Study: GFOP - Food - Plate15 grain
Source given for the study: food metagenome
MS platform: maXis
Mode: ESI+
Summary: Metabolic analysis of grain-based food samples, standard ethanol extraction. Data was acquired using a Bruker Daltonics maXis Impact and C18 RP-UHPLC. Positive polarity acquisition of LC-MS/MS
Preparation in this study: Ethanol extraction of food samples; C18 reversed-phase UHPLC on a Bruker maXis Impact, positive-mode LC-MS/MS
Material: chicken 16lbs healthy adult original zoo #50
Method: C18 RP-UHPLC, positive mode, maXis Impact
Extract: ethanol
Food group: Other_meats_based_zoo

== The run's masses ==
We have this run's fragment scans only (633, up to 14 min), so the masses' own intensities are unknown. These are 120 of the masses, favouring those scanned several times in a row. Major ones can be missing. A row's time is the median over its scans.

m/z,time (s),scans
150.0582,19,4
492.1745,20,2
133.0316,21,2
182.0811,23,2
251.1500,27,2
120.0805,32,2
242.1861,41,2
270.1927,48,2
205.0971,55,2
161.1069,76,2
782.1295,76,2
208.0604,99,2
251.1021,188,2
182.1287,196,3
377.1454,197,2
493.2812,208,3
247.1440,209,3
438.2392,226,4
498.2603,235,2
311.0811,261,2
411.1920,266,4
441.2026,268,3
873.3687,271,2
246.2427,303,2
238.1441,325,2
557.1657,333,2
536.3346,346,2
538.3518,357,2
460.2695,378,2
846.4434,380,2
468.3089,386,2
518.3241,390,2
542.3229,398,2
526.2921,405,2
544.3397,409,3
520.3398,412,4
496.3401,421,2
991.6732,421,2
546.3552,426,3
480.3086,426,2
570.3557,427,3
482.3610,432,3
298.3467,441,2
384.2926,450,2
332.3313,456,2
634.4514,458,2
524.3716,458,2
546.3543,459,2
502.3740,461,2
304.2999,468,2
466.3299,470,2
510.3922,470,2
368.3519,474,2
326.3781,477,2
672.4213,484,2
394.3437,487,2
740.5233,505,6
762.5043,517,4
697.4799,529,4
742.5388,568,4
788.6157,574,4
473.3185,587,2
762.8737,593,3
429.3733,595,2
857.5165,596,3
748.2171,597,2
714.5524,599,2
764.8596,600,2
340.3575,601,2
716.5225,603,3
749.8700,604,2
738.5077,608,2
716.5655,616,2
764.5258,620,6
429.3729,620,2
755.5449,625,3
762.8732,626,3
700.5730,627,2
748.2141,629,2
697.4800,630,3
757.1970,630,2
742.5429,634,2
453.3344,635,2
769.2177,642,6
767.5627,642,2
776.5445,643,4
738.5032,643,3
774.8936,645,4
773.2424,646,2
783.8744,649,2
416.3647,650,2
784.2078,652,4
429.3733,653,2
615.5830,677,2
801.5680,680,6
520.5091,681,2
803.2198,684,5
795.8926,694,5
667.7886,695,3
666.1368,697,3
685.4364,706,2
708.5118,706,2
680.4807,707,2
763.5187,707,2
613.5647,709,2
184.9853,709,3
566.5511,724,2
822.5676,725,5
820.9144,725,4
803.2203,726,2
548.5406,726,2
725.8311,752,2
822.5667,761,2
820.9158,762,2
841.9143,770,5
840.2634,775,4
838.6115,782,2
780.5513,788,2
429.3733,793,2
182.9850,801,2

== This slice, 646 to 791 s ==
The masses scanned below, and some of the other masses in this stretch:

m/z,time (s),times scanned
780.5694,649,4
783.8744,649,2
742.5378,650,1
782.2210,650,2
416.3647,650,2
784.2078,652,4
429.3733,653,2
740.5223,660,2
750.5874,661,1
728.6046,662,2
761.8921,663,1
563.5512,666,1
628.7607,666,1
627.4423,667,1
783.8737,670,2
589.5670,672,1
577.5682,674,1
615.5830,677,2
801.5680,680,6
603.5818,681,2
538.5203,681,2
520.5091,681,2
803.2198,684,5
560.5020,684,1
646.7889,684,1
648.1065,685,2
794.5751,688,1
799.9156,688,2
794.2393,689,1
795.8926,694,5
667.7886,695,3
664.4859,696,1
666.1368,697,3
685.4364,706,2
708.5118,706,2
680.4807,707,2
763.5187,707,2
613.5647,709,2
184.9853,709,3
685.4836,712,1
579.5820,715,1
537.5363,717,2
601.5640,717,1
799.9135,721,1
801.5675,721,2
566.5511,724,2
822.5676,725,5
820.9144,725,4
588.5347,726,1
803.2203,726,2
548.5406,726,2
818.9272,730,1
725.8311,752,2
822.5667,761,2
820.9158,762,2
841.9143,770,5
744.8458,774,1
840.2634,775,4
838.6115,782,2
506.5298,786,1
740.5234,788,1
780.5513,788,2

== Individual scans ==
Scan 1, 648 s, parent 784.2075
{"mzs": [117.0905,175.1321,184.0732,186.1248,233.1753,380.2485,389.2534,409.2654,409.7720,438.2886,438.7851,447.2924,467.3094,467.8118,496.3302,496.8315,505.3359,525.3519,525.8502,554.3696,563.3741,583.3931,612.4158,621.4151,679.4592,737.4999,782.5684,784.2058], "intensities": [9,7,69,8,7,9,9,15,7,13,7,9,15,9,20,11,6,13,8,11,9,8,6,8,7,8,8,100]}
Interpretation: Formula: undetermined. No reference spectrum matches.

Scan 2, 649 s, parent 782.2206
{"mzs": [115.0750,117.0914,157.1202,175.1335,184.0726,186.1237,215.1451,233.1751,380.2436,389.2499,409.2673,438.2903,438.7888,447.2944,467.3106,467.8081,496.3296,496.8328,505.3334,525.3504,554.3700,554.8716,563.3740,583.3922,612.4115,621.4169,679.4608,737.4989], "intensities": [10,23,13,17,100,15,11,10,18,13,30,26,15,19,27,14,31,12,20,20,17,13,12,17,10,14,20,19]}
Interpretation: Fragments with one fitting formula: 117.0914 C6H13O2+, 115.0750 C6H11O2+. Formula: undetermined. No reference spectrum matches.

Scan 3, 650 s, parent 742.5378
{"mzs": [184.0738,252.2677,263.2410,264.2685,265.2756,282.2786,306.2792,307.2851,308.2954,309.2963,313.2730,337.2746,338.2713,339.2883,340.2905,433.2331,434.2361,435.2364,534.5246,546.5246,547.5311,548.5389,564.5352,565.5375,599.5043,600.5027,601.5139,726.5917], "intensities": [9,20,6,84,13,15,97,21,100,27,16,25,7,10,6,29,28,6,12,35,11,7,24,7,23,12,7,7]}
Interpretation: Tentative composition C41H77NO8P+. Likely class: Glycerophospholipids.
Peak formulas, by exact mass: 599.5043 C39H67O4+; 564.5352 C36H70NO3+; 548.5389 C36H70NO2+; 546.5246 C36H68NO2+; 534.5246 C35H68NO2+; 433.2331 C21H38O7P+; 339.2883 C21H39O3+; 337.2746 C21H37O3+; 313.2730 C19H37O3+; 308.2954 C20H38NO+; 306.2792 C20H36NO+; 282.2786 C18H36NO+; 264.2685 C18H34N+; 252.2677 C17H34N+; 184.0738 C5H15NO4P+

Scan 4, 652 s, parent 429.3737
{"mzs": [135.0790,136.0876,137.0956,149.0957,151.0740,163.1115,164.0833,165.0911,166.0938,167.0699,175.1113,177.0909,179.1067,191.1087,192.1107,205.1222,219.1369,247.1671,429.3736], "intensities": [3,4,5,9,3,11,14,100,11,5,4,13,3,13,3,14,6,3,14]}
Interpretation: Ion C29H49O2+, likely [M+H]+ of C29H48O2; structure open. Likely class: Prenol lipids.
Peak formulas, by exact mass: 429.3736 C29H49O2+ precursor; 219.1369 C14H19O2+; 205.1222 C13H17O2+; 177.0909 C11H13O2+; 175.1113 C12H15O+; 165.0911 C10H13O2+; 164.0833 C10H12O2+•; 163.1115 C11H15O+; 149.0957 C10H13O+; 137.0956 C9H13O+

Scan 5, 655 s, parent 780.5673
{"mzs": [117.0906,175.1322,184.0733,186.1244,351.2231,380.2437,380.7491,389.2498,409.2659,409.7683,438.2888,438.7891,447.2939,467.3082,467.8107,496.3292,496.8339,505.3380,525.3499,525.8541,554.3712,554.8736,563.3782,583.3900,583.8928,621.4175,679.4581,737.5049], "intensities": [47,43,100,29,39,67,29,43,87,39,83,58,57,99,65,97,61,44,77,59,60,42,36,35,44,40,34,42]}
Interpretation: Fragments with one fitting formula: 117.0906 C6H13O2+. Formula: undetermined. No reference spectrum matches.

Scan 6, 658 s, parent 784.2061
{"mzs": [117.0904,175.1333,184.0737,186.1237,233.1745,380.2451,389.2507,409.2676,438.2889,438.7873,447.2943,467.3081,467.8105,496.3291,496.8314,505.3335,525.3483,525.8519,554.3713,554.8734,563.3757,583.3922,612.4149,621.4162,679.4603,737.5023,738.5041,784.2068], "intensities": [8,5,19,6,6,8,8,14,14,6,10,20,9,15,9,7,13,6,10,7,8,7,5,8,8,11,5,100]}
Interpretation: Formula: undetermined. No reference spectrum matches.

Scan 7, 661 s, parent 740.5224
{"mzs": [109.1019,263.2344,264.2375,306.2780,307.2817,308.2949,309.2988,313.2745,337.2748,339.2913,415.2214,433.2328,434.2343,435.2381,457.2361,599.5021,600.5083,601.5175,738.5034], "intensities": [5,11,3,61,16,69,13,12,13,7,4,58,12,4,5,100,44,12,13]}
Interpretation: PE 36:4, C41H74NO8P, [M+H]+; phosphatidylethanolamine by its class-specific fragments.
Peak formulas, by exact mass: 601.5175 C39H69O4+; 599.5021 C39H67O4+; 457.2361 C23H38O7P+; 433.2328 C21H38O7P+; 313.2745 C19H37O3+; 308.2949 C20H38NO+; 306.2780 C20H36NO+; 109.1019 C8H13+

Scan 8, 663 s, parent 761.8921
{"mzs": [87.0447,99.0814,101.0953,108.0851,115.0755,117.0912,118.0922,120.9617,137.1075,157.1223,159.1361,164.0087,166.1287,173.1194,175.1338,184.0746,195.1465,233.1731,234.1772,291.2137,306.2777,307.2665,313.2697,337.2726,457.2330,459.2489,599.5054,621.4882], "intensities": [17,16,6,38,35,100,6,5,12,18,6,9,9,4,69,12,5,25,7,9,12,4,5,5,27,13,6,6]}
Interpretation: Fragments with one fitting formula: 157.1223 C9H17O2+, 137.1075 C8H13N2+, 117.0912 C6H13O2+, 115.0755 C6H11O2+. Formula: undetermined. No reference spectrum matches.

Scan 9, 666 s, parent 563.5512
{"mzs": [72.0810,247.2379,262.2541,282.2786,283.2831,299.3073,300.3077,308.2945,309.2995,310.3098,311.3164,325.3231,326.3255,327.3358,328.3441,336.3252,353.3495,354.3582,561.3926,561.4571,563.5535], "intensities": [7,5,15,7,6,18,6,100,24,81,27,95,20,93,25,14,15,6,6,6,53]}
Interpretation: Ion C36H71N2O2+, likely [M+H]+ of C36H70N2O2; structure open.
Peak formulas, by exact mass: 563.5535 C36H71N2O2+ precursor; 336.3252 C22H42NO+; 327.3358 C20H43N2O+; 310.3098 C20H40NO+; 308.2945 C20H38NO+; 282.2786 C18H36NO+; 247.2379 C13H31N2O2+; 72.0810 C4H10N+
Candidates for C36H70N2O2 [M+H]+, with the chance of each: CCCCCCC=CCCCCCCCC(=O)NCCCCNC(=O)CCCCCCCCCCCCCCC (in silico) (14%); N-[2-(hexadecanoylamino)ethyl]octadec-9-enamide, CCCCCCCCC=CCCCCCCCC(=O)NCCNC(=O)CCCCCCCCCCCCCCC (8%); CCCCCCCCC=CCCCCCCCC(=O)NCCCCNC(=O)CCCCCCCCCCCCC (in silico) (6%); not listed (72%)

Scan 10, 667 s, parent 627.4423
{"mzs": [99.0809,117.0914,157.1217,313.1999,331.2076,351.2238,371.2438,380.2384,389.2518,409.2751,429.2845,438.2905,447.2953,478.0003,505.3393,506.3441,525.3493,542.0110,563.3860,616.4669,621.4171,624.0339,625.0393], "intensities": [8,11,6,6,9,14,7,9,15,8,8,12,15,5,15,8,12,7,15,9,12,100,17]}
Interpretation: Fragments with one fitting formula: 117.0914 C6H13O2+, 99.0809 C6H11O+. Formula: undetermined. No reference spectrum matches.

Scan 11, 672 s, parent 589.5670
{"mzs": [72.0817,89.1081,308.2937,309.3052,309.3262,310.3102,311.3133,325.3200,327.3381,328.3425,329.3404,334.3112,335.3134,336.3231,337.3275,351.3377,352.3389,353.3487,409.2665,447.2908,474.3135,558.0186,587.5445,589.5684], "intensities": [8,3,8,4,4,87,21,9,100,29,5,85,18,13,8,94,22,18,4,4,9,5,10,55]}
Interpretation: Ion C38H73N2O2+, likely [M+H]+ of C38H72N2O2; structure open. Likely class: Fatty Acyls.
Peak formulas, by exact mass: 589.5684 C38H73N2O2+ precursor; 351.3377 C22H43N2O+; 334.3112 C22H40NO+; 325.3200 C20H41N2O+; 310.3102 C20H40NO+; 309.3262 C20H41N2+; 308.2937 C20H38NO+
Candidates for C38H72N2O2 [M+H]+, with the chance of each: CCCCCC=CCC=CCCCCCCCC(=O)NCCCCNC(=O)CCCCCCCCCCCCCCC (in silico) (19%); not listed (81%)

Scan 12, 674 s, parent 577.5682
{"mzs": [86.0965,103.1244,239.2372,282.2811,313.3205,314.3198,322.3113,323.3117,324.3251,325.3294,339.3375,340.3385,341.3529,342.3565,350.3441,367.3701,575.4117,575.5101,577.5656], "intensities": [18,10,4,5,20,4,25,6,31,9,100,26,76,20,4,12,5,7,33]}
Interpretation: Ion C37H73N2O2+, likely [M+H]+ of C37H72N2O2; structure open.
Peak formulas, by exact mass: 577.5656 C37H73N2O2+ precursor; 341.3529 C21H45N2O+; 339.3375 C21H43N2O+; 324.3251 C21H42NO+; 322.3113 C21H40NO+; 313.3205 C19H41N2O+; 239.2372 C16H31O+; 86.0965 C5H12N+
Candidates for C37H72N2O2 [M+H]+, with the chance of each: CCCCCCC=CCCCCCCCC(=O)NCCCCCNC(=O)CCCCCCCCCCCCCCC (in silico) (21%); not listed (79%)

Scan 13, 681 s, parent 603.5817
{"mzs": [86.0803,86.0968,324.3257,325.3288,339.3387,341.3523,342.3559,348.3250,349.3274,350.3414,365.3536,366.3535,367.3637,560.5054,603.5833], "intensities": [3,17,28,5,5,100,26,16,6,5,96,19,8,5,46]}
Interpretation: Fragments with one fitting formula: 86.0968 C5H12N+. Commonly read as 86.0968 (leucine or isoleucine immonium), though other structures fit. Formula candidates: C39H75N2O2+, score 0.46. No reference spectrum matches.

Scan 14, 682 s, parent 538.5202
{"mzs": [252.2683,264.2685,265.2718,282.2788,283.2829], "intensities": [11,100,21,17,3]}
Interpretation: ceramide; Cer 18:1;O2/16:0; C34H67NO3; [M+H]+.
Peak formulas, by exact mass: 282.2788 C18H36NO+; 264.2685 C18H34N+; 252.2683 C17H34N+

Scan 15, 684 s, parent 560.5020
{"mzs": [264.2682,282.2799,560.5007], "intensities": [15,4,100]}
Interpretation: Appears at about the same time as scan 14, and together they fit one molecule, C34H67NO3, as [M+H]+ there and [M+Na]+ here. Probably Cer 34:1;O2, C34H67NO3, as [M+Na]+. This ion alone may not settle the call.
Peak formulas, by exact mass: 560.5007 C34H67NNaO3+ precursor; 282.2799 C18H36NO+; 264.2682 C18H34N+

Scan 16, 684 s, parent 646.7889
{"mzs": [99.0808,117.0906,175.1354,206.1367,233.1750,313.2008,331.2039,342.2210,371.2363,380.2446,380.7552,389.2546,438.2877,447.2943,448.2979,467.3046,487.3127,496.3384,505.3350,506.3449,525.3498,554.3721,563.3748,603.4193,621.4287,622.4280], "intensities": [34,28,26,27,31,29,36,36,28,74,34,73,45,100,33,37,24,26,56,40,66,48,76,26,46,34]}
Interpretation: Fragments with one fitting formula: 117.0906 C6H13O2+, 99.0808 C6H11O+. Formula: undetermined. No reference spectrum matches.

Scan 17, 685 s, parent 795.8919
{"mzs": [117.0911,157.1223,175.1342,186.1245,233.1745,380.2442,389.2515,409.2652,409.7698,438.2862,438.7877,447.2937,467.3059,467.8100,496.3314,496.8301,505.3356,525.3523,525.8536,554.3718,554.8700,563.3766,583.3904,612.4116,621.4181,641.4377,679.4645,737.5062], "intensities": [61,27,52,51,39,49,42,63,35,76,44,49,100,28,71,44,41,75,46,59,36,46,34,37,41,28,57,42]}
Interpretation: Fragments with one fitting formula: 157.1223 C9H17O2+, 117.0911 C6H13O2+. Formula: undetermined. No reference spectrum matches.

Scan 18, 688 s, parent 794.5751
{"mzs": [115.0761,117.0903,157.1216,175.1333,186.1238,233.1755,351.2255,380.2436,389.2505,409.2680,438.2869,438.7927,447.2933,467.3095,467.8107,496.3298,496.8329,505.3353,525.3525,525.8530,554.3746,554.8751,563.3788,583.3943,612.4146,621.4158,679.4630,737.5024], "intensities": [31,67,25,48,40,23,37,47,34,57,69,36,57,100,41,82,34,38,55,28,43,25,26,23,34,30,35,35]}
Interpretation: Formula: undetermined. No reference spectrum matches.

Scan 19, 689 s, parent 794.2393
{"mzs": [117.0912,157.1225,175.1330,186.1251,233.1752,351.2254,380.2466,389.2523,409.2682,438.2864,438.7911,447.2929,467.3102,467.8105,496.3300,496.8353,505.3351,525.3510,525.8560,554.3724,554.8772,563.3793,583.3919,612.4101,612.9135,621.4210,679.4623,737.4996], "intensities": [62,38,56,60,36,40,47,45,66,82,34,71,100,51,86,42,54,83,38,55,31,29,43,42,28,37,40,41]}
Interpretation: Fragments with one fitting formula: 157.1225 C9H17O2+, 117.0912 C6H13O2+. Formula: undetermined. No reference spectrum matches.

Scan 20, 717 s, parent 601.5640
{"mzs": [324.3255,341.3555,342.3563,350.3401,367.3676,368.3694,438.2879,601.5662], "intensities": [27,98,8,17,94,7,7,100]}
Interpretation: Ion C37H74N2NaO2+, likely [M+Na]+ of C37H74N2O2; structure open. This ion alone may not settle the call.
Peak formulas, by exact mass: 601.5662 C37H74N2NaO2+ precursor; 367.3676 C23H47N2O+; 324.3255 C21H42NO+

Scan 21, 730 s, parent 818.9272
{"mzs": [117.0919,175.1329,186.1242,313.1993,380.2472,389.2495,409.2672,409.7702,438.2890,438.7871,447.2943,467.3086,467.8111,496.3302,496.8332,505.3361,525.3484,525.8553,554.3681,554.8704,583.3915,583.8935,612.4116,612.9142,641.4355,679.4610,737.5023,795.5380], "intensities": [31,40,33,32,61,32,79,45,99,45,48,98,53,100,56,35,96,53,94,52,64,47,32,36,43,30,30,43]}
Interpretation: Formula: undetermined. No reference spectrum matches.

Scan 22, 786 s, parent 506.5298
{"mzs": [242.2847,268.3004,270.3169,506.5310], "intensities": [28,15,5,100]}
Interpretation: Ion formula C34H68NO+; adduct and structure open.
Peak formulas, by exact mass: 506.5310 C34H68NO+ precursor; 268.3004 C18H38N+; 242.2847 C16H36N+
Candidates for C34H67NO [M+H]+, with the chance of each: N-hexadecyloctadec-9-enamide, CCCCCCCCC=CCCCCCCCC(=O)NCCCCCCCCCCCCCCCC (33%); N-[(Z)-octadec-9-enyl]hexadecanamide, CCCCCCCCC=CCCCCCCCCNC(=O)CCCCCCCCCCCCCCC (22%); N,N-dioctyloctadec-2-enamide, CCCCCCCCCCCCCCCC=CC(=O)N(CCCCCCCC)CCCCCCCC (4%); not listed (41%)

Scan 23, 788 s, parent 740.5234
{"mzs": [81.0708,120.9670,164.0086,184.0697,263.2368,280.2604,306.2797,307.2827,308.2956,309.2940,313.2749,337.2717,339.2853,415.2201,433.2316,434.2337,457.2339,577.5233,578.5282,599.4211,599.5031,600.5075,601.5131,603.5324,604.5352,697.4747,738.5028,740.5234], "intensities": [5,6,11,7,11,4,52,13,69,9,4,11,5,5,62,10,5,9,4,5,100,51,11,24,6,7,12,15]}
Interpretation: Ion formula C41H75NO8P+; adduct and structure open. Likely class: Glycerophospholipids.
Peak formulas, by exact mass: 740.5234 C41H75NO8P+ precursor; 603.5324 C39H71O4+; 599.5031 C39H67O4+; 457.2339 C23H38O7P+; 308.2956 C20H38NO+; 306.2797 C20H36NO+; 263.2368 C18H31O+

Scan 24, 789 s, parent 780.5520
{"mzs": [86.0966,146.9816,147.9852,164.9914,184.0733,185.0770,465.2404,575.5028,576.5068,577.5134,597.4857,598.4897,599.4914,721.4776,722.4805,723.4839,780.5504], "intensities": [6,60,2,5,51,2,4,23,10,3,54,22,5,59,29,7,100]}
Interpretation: Ion C42H80NNaO8P+, likely [M+Na]+ of C42H80NO8P; structure open. Likely class: Glycerophospholipids.
Peak formulas, by exact mass: 780.5504 C42H80NNaO8P+ precursor; 721.4776 C39H71NaO8P+; 575.5028 C37H67O4+; 164.9914 C2H7NaO5P+; 146.9816 C2H5NaO4P+; 86.0966 C5H12N+

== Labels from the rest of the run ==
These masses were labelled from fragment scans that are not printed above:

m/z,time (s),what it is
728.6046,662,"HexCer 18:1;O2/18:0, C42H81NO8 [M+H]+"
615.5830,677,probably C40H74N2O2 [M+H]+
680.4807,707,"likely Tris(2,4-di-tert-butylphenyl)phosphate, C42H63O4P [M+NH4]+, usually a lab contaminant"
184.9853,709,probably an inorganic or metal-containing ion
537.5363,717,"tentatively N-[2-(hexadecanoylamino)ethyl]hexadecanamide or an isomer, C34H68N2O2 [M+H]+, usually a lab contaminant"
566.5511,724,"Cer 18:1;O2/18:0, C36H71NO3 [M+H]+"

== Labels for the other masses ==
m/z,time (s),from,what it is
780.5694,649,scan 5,unlabelled
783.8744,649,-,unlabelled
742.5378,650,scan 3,tentatively C41H77NO8P+
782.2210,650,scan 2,unlabelled
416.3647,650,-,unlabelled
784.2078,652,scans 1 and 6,unlabelled
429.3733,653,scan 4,probably C29H48O2 [M+H]+
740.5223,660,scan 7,"PE 36:4, C41H74NO8P [M+H]+"
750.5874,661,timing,probably [M+Na]+ of the molecule that gives 728.6046 (HexCer 18:1;O2/18:0)
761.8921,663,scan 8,unlabelled
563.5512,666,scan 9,probably C36H70N2O2 [M+H]+
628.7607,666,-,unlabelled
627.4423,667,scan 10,unlabelled
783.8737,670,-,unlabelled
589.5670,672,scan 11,probably C38H72N2O2 [M+H]+
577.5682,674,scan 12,probably C37H72N2O2 [M+H]+
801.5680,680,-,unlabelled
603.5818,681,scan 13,unlabelled
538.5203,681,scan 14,"Cer 18:1;O2/16:0, C34H67NO3 [M+H]+"
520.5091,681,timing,probably [M+H-H2O]+ of the molecule that gives 538.5203 (Cer 18:1;O2/16:0)
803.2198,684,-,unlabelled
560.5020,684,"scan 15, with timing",probably [M+Na]+ of the molecule that gives 538.5203 (Cer 18:1;O2/16:0)
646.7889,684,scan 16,unlabelled
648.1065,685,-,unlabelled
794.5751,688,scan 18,unlabelled
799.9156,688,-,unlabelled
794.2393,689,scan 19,unlabelled
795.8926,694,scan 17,unlabelled
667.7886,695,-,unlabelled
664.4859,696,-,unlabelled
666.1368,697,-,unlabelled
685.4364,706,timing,"probably [M+Na]+ of the molecule that gives 680.4807 (likely Tris(2,4-di-tert-butylphenyl)phosphate), usually a lab contaminant"
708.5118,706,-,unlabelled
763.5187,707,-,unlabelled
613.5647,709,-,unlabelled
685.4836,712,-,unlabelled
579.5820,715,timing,probably [M+H]+ of the molecule that gives 601.5640 (C37H74N2O2)
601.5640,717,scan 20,probably C37H74N2O2 [M+Na]+
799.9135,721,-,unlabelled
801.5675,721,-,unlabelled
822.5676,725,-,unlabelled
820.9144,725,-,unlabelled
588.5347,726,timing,probably [M+Na]+ of the molecule that gives 566.5511 (Cer 18:1;O2/18:0)
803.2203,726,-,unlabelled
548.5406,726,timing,probably [M+H-H2O]+ of the molecule that gives 566.5511 (Cer 18:1;O2/18:0)
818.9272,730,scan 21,unlabelled
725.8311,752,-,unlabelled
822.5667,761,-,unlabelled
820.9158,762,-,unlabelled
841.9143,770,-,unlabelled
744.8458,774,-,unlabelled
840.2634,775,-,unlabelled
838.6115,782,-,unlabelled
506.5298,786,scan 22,C34H68NO+
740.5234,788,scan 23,C41H75NO8P+
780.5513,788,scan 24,probably C42H80NO8P [M+Na]+

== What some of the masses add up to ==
- At 662 s, 2 masses probably come from one molecule, HexCer 18:1;O2/18:0 (C42H81NO8): 728.6046 [M+H]+ and 750.5874 [M+Na]+.
- At 681 s, 3 masses probably come from one molecule, Cer 18:1;O2/16:0 (C34H67NO3): 538.5203 [M+H]+, 560.5020 [M+Na]+ and 520.5091 [M+H-H2O]+.
- At 707 s, 2 masses probably come from one molecule, likely Tris(2,4-di-tert-butylphenyl)phosphate (C42H63O4P), usually a lab contaminant: 680.4807 [M+NH4]+ and 685.4364 [M+Na]+.
- At 717 s, 2 masses probably come from one molecule, C37H74N2O2: 601.5640 [M+Na]+ and 579.5820 [M+H]+.
- At 724 s, 3 masses probably come from one molecule, Cer 18:1;O2/18:0 (C36H71NO3): 566.5511 [M+H]+, 588.5347 [M+Na]+ and 548.5406 [M+H-H2O]+.